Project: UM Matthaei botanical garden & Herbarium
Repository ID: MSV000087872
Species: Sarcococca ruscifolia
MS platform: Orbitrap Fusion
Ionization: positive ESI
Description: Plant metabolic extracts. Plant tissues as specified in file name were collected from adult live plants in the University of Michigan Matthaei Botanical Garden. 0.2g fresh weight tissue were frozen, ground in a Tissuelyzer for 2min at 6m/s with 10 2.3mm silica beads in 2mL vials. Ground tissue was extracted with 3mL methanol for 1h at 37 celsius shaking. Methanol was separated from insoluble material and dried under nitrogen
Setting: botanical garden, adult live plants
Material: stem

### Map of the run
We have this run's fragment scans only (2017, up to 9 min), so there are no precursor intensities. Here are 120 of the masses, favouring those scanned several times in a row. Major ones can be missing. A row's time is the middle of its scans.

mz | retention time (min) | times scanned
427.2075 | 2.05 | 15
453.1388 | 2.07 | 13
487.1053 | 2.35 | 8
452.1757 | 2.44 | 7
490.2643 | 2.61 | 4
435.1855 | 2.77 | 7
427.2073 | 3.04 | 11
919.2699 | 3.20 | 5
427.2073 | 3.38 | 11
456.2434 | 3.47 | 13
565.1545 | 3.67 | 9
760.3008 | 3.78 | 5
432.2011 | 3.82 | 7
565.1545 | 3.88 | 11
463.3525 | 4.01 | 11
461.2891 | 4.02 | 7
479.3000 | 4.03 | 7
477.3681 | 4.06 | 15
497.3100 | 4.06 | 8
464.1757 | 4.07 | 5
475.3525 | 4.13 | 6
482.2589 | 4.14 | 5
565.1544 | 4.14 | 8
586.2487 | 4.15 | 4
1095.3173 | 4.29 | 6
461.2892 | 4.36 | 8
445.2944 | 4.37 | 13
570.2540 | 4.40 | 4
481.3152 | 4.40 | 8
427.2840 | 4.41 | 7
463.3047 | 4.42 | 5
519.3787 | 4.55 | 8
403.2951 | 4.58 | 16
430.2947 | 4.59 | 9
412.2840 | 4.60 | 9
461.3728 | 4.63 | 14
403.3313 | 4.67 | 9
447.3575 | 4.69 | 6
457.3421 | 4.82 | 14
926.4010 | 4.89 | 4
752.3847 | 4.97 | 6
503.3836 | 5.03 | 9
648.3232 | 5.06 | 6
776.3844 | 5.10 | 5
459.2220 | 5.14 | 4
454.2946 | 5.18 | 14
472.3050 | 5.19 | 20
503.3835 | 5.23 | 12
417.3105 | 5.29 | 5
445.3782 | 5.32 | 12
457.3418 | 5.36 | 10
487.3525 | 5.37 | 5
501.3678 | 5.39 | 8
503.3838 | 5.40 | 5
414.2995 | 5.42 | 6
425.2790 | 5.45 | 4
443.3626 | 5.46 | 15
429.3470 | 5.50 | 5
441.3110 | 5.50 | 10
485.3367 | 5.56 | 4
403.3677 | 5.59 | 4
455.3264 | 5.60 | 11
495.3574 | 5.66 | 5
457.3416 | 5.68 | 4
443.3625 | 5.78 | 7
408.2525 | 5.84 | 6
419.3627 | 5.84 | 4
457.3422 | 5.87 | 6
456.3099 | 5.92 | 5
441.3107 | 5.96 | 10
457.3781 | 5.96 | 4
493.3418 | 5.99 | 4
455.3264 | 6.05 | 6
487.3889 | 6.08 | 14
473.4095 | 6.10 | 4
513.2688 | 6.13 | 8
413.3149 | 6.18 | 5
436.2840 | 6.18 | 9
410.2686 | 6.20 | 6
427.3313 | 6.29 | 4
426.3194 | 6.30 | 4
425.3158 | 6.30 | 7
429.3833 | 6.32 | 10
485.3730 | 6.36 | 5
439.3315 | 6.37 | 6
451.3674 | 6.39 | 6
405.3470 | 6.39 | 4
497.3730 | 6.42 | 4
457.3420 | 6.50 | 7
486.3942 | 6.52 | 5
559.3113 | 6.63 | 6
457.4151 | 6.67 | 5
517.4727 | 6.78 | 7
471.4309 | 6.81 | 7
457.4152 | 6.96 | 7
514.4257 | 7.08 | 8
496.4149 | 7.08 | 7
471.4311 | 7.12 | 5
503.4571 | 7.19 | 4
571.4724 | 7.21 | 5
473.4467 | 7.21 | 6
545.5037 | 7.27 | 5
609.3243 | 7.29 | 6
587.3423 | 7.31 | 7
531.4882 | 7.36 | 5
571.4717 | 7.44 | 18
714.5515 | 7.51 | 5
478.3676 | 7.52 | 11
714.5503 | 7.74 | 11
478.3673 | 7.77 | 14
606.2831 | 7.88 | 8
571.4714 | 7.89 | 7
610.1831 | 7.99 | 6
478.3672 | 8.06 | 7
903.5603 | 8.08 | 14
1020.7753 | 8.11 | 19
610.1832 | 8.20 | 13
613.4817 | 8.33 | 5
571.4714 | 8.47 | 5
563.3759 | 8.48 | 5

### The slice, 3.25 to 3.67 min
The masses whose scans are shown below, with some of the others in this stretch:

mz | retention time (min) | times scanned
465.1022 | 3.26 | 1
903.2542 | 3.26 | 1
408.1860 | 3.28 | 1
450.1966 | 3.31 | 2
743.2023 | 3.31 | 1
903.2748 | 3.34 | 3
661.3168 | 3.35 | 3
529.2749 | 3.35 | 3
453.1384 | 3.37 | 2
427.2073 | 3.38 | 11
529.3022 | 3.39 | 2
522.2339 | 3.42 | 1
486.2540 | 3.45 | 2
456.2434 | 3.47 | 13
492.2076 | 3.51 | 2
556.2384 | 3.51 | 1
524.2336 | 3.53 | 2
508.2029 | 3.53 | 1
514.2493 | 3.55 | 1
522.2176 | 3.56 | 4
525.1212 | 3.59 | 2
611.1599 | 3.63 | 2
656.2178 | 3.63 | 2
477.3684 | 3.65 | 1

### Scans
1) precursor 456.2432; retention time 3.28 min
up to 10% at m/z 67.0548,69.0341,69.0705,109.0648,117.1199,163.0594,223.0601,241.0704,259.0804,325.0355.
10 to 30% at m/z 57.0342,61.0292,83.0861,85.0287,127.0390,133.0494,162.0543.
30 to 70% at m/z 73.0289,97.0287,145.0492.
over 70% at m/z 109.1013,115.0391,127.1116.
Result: C19H38NO11+; most likely C19H34O11 as [M+NH4]+. No structure assigned. Class: Fatty Acyls.
Peak assignments: 57.0342 C3H5O+; 61.0292 C2H5O2+; 67.0548 C5H7+; 69.0341 C4H5O+; 69.0705 C5H9+; 73.0289 C3H5O2+; 83.0861 C6H11+; 85.0287 C4H5O2+; 97.0287 C5H5O2+; 109.0648 C7H9O+; 109.1013 C8H13+; 115.0391 C5H7O3+; 127.0390 C6H7O3+; 127.1116 C8H15O+; 133.0494 C5H9O4+; 145.0492 C6H9O4+; 162.0543 C9H8NO2+; 163.0594 C6H11O5+; 223.0601 C11H11O5+; 241.0704 C11H13O6+

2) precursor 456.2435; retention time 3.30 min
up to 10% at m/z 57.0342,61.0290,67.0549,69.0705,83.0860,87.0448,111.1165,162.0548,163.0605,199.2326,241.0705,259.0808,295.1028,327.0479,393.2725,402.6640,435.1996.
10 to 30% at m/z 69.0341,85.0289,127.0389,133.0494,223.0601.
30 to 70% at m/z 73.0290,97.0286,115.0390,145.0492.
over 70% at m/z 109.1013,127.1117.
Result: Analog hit: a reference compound | CC(O)C=CC1C(C)CC(OC2OC(COC3OCC(O)(CO)C3O)C(O)C(O)C2O)CC1(C)C | [M+NH4]+ | delta -68.0626 | -C5H8. So [M+NH4]+ of C19H34O11. The formula is firmer than the structure.
Peak assignments: 57.0342 C3H5O+; 67.0549 C5H7+; 69.0341 C4H5O+; 69.0705 C5H9+; 83.0860 C6H11+; 85.0289 C4H5O2+; 87.0448 C4H7O2+; 97.0286 C5H5O2+; 109.1013 C8H13+; 115.0390 C5H7O3+; 127.0389 C6H7O3+; 127.1117 C8H15O+; 133.0494 C5H9O4+; 145.0492 C6H9O4+; 163.0605 C6H11O5+; 241.0705 C11H13O6+; 295.1028 C11H19O9+

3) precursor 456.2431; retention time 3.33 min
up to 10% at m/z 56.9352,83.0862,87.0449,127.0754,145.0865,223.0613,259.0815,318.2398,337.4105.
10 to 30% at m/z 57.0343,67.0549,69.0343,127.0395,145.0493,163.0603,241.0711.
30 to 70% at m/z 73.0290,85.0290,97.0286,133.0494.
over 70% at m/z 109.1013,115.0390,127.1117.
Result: C19H38NO11+; most likely C19H34O11 as [M+NH4]+. No structure assigned. Class: Fatty Acyls.
Peak assignments: 57.0343 C3H5O+; 67.0549 C5H7+; 69.0343 C4H5O+; 73.0290 C3H5O2+; 83.0862 C6H11+; 85.0290 C4H5O2+; 87.0449 C4H7O2+; 97.0286 C5H5O2+; 109.1013 C8H13+; 115.0390 C5H7O3+; 127.0395 C6H7O3+; 127.0754 C7H11O2+; 127.1117 C8H15O+; 133.0494 C5H9O4+; 145.0493 C6H9O4+; 145.0865 C7H13O3+; 163.0603 C6H11O5+; 241.0711 C11H13O6+

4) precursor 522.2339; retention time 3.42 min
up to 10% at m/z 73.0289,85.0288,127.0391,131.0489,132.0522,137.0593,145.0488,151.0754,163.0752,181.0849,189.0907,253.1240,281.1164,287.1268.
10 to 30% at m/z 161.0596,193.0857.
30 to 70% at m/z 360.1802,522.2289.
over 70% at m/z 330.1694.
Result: Small ions: 85.0288 C4H5O2+. Candidate ion formulas, none certain: C26H36NO10+ 0.12. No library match.

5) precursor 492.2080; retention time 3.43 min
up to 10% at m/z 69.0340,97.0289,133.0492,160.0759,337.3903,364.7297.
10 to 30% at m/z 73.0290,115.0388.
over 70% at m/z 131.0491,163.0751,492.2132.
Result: Small ions: 133.0492 C5H9O4+, 115.0388 C5H7O3+. Candidate ion formulas, none certain: C21H34NO12+ 0.24. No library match.

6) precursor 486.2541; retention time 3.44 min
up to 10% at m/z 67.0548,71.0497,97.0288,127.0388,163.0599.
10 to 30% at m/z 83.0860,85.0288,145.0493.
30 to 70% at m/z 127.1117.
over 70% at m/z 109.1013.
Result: C20H40NO12+; most likely C20H36O12 as [M+NH4]+. No structure assigned.
Peak assignments: 67.0548 C5H7+; 83.0860 C6H11+; 85.0288 C4H5O2+; 109.1013 C8H13+; 127.0388 C6H7O3+; 127.1117 C8H15O+; 145.0493 C6H9O4+; 163.0599 C6H11O5+

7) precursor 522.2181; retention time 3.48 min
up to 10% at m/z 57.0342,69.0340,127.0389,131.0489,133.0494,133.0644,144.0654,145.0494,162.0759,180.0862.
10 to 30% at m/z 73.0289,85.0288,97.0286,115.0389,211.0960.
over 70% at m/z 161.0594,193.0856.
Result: C22H36NO13+; most likely C22H32O13 as [M+NH4]+. No structure assigned. Class: Organooxygen compounds.
Peak assignments: 57.0342 C3H5O+; 73.0289 C3H5O2+; 85.0288 C4H5O2+; 97.0286 C5H5O2+; 115.0389 C5H7O3+; 127.0389 C6H7O3+; 133.0494 C5H9O4+; 133.0644 C9H9O+; 145.0494 C6H9O4+; 161.0594 C10H9O2+; 162.0759 C6H12NO4+; 193.0856 C11H13O3+; 211.0960 C11H15O4+
Structure candidates for C22H32O13 [M+NH4]+, most likely first: Tinosinen, COc1cc(C=CCO)cc(OC)c1OC1OC(CO)C(O)C(OC2OCC(O)(CO)C2O)C1O, p=0.28; COc1cc(C=CCO)cc(OC)c1OC1OC(CO)C(O)C(O)C1OC1OCC(O)(CO)C1O, p=0.19; COc1cc(C=CCO)cc(OC2OC(CO)C(O)C(O)C2OC2OCC(O)(CO)C2O)c1OC, p=0.05; COc1cc(C=CCO)cc(OC)c1OC1OCC(O)(COC2OC(CO)C(O)C(O)C2O)C1O, p=0.05; COc1cc(C=CCO)cc(OC)c1OC1OC(COC2OCC(O)(CO)C2O)C(O)C(O)C1O, p=0.05; not listed, p=0.38

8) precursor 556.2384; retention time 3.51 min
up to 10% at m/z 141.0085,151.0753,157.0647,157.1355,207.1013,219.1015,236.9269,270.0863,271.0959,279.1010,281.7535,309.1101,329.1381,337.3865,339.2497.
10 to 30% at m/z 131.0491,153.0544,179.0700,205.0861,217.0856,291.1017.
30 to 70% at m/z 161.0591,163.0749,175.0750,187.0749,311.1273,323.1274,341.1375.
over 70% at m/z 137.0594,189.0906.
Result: Level 2: C26H34O12 | [M+NH4]+ | C(O)(c1ccc(O)c(OC)c1)C1COC(c2ccc(OC3OC(CO)C(O)C(O)C3O)c(OC)c2)C1CO Stereochemistry is not determined. (Lignans, neolignans and related compounds > Lignan glycosides).
Peak assignments: 137.0594 C8H9O2+; 153.0544 C8H9O3+; 157.0647 C11H9O+; 163.0749 C10H11O2+; 175.0750 C11H11O2+; 187.0749 C12H11O2+; 189.0906 C12H13O2+; 205.0861 C12H13O3+; 207.1013 C12H15O3+; 217.0856 C13H13O3+; 271.0959 C16H15O4+; 279.1010 C18H15O3+; 291.1017 C19H15O3+

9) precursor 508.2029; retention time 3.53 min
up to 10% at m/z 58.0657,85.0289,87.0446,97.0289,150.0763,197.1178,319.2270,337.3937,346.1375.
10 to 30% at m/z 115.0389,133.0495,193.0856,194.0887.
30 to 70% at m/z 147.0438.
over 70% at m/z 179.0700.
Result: Small ions: 133.0495 C5H9O4+, 115.0389 C5H7O3+. No formula scored well. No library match.

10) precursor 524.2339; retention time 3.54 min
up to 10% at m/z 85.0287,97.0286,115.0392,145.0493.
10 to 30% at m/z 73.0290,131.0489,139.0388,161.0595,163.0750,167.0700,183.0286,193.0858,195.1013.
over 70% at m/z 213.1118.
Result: C22H38NO13+; most likely C22H34O13 as [M+NH4]+. No structure assigned. Class: Organooxygen compounds.
Peak assignments: 73.0290 C3H5O2+; 85.0287 C4H5O2+; 97.0286 C5H5O2+; 115.0392 C5H7O3+; 131.0489 C9H7O+; 139.0388 C7H7O3+; 161.0595 C10H9O2+; 163.0750 C10H11O2+; 167.0700 C9H11O3+; 183.0286 C8H7O5+; 193.0858 C11H13O3+; 195.1013 C11H15O3+; 213.1118 C11H17O4+
Structure candidates for C22H34O13 [M+NH4]+, most likely first: COc1cc(CCCO)cc(OC)c1OC1OC(COC2OCC(O)C(O)C2O)C(O)C(O)C1O (in silico), p=0.14; not listed, p=0.86

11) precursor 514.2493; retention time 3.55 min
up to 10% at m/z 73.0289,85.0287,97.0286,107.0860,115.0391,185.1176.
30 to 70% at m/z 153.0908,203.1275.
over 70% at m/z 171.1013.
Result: C21H40NO13+; most likely C21H36O13 as [M+NH4]+. No structure assigned.
Peak assignments: 73.0289 C3H5O2+; 97.0286 C5H5O2+; 107.0860 C8H11+; 115.0391 C5H7O3+; 153.0908 C9H13O2+; 171.1013 C9H15O3+; 185.1176 C10H17O3+; 203.1275 C10H19O4+

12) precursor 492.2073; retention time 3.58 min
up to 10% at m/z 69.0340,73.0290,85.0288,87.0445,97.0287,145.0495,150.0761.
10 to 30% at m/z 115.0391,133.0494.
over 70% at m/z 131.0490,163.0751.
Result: C21H34NO12+; most likely C21H30O12 as [M+NH4]+. No structure assigned.
Peak assignments: 73.0290 C3H5O2+; 87.0445 C4H7O2+; 97.0287 C5H5O2+; 115.0391 C5H7O3+; 131.0490 C9H7O+; 133.0494 C5H9O4+; 163.0751 C10H11O2+
Structure candidates for C21H30O12 [M+NH4]+, most likely first: COc1cc(C=CCO)ccc1OC1OC(CO)C(O)C(OC2OCC(O)(CO)C2O)C1O, p=0.06; COc1cc(C=CCOC2OC(COC3OCC(O)(CO)C3O)C(O)C(O)C2O)ccc1O, p=0.04; COc1cc(C=CCO)ccc1OC1OC(COC2OCC(O)(CO)C2O)C(O)C(O)C1O, p=0.04; not listed, p=0.86

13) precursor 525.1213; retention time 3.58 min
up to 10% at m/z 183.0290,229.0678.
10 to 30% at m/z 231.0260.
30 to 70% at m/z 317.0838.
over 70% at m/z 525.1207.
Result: C21H26NaO14+; most likely C21H26O14 as [M+Na]+. No structure assigned.
Peak assignments: 183.0290 C8H7O5+; 231.0260 C10H8NaO5+; 317.0838 C11H18NaO9+; 525.1207 precursor

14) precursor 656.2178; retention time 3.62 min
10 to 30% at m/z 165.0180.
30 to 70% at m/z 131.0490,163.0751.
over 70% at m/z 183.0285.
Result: Best ion formula, uncertain: C29H38NO16+.
Peak assignments: 131.0490 C9H7O+; 163.0751 C10H11O2+; 165.0180 C8H5O4+; 183.0285 C8H7O5+

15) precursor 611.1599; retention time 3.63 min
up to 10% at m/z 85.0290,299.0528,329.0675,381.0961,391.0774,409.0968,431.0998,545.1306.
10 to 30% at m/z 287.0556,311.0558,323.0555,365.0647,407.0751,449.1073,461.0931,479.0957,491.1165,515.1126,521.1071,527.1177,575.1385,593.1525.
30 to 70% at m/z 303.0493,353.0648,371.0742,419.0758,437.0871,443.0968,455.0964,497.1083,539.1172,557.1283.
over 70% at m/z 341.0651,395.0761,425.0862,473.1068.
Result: Ion formula C27H31O16+; adduct and structure open.
Peak assignments: 85.0290 C4H5O2+; 287.0556 C15H11O6+; 303.0493 C15H11O7+; 311.0558 C17H11O6+; 323.0555 C18H11O6+; 341.0651 C18H13O7+; 353.0648 C19H13O7+; 381.0961 C21H17O7+; 409.0968 C15H21O13+; 443.0968 C22H19O10+; 449.1073 C21H21O11+; 461.0931 C18H21O14+; 473.1068 C23H21O11+; 479.0957 C25H19O10+; 497.1083 C25H21O11+; 521.1071 C27H21O11+; 527.1177 C26H23O12+; 539.1172 C27H23O12+; 557.1283 C27H25O13+; 575.1385 C27H27O14+

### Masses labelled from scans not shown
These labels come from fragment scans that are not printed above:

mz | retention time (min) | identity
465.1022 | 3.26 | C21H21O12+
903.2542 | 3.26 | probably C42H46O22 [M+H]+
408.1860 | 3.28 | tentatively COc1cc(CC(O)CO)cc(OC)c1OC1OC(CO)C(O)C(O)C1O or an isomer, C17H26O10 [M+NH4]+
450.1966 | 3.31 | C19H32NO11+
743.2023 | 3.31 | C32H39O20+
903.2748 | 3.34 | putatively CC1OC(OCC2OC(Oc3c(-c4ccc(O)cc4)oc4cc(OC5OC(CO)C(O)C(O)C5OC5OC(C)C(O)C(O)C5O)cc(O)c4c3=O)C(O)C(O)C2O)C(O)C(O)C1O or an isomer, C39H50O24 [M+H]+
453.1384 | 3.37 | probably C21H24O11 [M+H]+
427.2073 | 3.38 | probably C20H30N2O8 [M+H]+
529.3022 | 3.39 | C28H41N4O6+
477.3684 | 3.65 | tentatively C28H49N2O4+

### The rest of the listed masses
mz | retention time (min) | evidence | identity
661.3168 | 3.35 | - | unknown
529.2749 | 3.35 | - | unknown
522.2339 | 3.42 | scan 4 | unknown
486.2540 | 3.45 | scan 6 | probably C20H36O12 [M+NH4]+
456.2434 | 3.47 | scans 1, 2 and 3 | probably C19H34O11 [M+NH4]+
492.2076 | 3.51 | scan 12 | probably C21H30O12 [M+NH4]+
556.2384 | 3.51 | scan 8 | putatively COc1cc(C(O)C2COC(c3ccc(OC4OC(CO)C(O)C(O)C4O)c(OC)c3)C2CO)ccc1O or an isomer, C26H34O12 [M+NH4]+
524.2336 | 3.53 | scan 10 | probably C22H34O13 [M+NH4]+
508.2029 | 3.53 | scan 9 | unknown
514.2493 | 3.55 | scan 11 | probably C21H36O13 [M+NH4]+
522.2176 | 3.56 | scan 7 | probably C22H32O13 [M+NH4]+
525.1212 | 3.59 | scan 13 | probably C21H26O14 [M+Na]+
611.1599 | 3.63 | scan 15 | C27H31O16+
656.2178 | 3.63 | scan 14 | tentatively C29H38NO16+